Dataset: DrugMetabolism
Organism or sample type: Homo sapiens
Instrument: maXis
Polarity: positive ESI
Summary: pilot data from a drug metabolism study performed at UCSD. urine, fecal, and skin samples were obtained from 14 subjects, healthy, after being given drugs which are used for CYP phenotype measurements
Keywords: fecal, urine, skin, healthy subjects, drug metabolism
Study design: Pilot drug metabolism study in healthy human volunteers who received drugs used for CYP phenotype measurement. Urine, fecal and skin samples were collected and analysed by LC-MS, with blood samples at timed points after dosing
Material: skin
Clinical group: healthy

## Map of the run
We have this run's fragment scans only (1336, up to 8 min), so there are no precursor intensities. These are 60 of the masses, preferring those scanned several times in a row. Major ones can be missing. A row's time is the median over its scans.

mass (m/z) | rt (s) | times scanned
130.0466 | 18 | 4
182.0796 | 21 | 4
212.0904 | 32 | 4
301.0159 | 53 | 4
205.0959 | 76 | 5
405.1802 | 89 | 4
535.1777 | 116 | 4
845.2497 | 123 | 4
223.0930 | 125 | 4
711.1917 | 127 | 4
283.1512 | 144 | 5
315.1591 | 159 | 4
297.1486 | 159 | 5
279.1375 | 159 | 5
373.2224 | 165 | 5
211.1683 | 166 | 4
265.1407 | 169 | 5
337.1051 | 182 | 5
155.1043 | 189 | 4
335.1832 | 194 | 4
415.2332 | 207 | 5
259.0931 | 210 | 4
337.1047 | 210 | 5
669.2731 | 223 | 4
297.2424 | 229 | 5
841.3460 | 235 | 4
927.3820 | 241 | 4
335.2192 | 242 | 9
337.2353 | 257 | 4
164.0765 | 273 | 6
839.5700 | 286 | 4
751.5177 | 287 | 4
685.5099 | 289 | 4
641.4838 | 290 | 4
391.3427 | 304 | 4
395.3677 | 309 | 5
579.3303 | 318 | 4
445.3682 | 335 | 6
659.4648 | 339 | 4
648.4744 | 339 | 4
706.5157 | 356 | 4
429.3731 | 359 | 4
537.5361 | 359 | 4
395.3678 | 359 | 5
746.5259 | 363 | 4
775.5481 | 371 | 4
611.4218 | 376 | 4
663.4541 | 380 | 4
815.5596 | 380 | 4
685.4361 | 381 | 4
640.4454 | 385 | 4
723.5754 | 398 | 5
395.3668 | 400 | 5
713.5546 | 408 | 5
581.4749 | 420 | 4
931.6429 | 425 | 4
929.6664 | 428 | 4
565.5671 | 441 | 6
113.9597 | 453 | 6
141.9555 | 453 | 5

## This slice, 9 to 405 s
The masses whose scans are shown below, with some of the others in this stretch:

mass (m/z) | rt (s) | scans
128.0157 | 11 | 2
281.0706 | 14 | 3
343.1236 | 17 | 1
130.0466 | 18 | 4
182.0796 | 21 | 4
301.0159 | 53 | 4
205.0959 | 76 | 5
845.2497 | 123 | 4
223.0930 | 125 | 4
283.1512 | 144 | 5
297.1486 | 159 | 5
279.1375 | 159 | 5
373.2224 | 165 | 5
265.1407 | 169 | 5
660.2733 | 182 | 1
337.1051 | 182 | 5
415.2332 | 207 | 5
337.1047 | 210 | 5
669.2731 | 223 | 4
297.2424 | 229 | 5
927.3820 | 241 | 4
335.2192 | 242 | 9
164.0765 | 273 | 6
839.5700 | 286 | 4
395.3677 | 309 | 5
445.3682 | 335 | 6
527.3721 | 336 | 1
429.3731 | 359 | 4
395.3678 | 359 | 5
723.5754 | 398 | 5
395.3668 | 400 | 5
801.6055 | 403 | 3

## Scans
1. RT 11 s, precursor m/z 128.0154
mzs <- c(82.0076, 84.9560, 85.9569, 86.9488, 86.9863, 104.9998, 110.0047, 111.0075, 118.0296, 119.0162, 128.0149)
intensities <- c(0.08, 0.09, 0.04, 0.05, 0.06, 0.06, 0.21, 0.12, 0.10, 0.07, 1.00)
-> Tentatively Pyrithione, On1ccccc1=S (C5H5NOS, [M+H]+).

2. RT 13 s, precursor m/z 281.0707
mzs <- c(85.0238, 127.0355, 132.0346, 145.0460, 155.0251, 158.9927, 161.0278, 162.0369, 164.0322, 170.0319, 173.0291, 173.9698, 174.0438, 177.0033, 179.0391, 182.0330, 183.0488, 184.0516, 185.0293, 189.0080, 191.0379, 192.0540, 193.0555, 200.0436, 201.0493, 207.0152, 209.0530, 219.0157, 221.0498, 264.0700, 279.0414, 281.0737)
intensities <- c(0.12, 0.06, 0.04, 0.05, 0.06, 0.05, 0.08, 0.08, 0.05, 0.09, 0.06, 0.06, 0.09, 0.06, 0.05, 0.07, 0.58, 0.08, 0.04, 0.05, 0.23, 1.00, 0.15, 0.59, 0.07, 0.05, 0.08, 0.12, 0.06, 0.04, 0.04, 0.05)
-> Probably not a sample metabolite as such: calcium adduct ion, CaC12H17O5+. Estimated probability 0.55.

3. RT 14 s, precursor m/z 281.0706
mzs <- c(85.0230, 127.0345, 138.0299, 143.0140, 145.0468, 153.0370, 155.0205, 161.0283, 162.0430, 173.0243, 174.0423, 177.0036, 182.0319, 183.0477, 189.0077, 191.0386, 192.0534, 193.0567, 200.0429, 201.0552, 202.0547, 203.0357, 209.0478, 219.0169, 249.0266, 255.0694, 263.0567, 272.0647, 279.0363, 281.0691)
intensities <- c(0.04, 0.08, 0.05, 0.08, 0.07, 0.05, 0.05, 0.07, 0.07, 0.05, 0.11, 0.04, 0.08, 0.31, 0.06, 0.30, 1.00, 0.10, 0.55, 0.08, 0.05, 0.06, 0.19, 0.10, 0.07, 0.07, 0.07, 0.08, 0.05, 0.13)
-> Probably not a sample metabolite as such: calcium adduct ion, CaC12H17O5+. Estimated probability 0.55.

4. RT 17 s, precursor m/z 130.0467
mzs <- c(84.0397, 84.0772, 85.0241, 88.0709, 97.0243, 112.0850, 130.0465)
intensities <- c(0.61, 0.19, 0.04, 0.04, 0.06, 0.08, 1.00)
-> The ion is C3H9NNaO3+. This scan alone may not settle the call.

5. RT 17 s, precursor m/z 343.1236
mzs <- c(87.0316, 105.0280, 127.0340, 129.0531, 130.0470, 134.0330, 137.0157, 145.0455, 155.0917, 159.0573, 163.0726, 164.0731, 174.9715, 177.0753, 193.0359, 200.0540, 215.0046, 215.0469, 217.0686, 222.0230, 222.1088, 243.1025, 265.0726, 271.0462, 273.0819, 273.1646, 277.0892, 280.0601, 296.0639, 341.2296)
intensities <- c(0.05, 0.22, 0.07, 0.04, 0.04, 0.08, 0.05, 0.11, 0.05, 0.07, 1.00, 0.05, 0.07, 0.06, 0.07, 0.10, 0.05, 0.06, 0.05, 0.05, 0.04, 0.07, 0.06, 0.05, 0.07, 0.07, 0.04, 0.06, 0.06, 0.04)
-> Best ion formula, uncertain: C12H23O11+. This ion alone may not settle the call. Much of the strong signal is not assigned to this ion.

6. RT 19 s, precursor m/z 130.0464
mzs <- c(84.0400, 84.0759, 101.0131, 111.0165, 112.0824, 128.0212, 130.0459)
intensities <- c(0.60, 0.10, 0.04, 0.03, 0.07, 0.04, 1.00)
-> The ion is C3H9NNaO3+. This scan alone may not settle the call. Estimated probability 0.94.
Fragment ions:
  84.0400 = C2H7NNaO+ (loss of CH2O2)
  130.0459 = C3H9NNaO3+ (precursor)

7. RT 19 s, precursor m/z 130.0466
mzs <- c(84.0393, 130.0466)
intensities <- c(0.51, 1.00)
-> The ion is C3H9NNaO3+. This scan alone may not settle the call.

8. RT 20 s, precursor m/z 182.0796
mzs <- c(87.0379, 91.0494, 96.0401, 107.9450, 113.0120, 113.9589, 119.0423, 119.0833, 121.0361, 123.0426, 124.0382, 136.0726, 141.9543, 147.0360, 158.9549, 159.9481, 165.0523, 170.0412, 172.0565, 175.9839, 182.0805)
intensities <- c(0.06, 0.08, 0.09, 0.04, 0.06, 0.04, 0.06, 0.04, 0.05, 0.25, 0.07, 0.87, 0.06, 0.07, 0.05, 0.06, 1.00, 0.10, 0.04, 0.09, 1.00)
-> The ion is C9H12NO3+. This scan alone may not settle the call. Estimated probability 0.97.
Fragment ions:
  123.0426 = C7H7O2+ (loss of C2H5NO)
  124.0382 = C6H6NO2+ (loss of C3H6O)
  165.0523 = C9H9O3+ (loss of NH3)
  182.0805 = C9H12NO3+ (precursor)

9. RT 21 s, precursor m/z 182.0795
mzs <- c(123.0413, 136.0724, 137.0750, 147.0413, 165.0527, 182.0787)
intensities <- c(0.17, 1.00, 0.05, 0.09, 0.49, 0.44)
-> The ion is C9H12NO3+. This scan alone may not settle the call.

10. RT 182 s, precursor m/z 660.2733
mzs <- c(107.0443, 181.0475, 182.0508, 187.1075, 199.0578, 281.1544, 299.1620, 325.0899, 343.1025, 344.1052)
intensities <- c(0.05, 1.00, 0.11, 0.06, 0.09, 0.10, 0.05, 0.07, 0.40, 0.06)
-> Best ion formula, uncertain: C34H43O13+. What was isolated is the M+1 isotope of that ion. Estimated probability 0.89.

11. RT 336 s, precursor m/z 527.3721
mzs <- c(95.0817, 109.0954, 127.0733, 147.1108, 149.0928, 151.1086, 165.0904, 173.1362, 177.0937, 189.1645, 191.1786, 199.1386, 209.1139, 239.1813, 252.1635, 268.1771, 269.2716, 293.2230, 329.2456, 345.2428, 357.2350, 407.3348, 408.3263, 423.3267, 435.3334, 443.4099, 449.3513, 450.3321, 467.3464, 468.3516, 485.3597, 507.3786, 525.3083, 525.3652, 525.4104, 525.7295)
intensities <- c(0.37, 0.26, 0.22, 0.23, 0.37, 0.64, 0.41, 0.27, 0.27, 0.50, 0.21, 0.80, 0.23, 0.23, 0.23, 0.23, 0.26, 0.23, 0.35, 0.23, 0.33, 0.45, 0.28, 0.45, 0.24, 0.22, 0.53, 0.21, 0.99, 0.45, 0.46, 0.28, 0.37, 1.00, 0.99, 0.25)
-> Mass differences fit C2H2O to 485.3597, C2H4O2 to 467.3464. Low-mass fragments fit 147.1108 C6H15N2O2+.

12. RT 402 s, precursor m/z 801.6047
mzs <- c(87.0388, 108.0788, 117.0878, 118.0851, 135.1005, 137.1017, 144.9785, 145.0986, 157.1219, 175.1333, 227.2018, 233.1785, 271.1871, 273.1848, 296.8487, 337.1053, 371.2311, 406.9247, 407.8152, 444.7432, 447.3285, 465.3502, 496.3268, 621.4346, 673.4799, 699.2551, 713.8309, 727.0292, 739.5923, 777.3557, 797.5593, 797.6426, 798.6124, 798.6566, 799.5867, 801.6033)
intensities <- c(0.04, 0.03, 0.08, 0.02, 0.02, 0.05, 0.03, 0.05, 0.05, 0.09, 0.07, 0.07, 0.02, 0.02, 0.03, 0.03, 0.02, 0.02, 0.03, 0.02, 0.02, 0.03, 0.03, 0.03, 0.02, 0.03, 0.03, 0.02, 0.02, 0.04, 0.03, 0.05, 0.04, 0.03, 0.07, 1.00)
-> Low-mass fragments fit 135.1005 C6H15O3+, 118.0851 C5H12NO2+.

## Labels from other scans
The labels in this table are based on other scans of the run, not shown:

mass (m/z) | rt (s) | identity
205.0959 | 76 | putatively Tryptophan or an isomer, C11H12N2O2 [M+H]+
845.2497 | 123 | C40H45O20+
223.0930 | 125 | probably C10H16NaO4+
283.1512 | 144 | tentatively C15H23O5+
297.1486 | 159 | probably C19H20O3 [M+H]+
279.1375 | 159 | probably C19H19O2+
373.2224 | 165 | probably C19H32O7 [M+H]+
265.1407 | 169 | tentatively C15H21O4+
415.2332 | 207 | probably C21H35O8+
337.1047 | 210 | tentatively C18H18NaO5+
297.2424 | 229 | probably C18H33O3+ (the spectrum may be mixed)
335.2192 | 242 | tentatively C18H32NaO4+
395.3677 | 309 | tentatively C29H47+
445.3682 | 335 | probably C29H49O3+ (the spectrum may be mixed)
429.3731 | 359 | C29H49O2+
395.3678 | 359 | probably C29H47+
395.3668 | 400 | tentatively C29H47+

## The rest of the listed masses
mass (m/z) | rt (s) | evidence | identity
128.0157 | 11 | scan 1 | tentatively Pyrithione, C5H5NOS [M+H]+
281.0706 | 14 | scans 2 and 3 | probably a calcium adduct ion
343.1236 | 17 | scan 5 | tentatively C12H23O11+ (the spectrum may be mixed)
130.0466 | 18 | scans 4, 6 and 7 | probably C3H9NNaO3+
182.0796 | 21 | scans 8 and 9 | probably C9H12NO3+
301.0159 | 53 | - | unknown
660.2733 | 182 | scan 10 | perhaps an isotope peak of C34H43O13+
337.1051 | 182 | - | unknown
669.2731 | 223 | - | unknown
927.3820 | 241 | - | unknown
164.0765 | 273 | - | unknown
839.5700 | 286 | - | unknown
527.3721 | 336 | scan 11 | unknown
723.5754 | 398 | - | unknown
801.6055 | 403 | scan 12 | unknown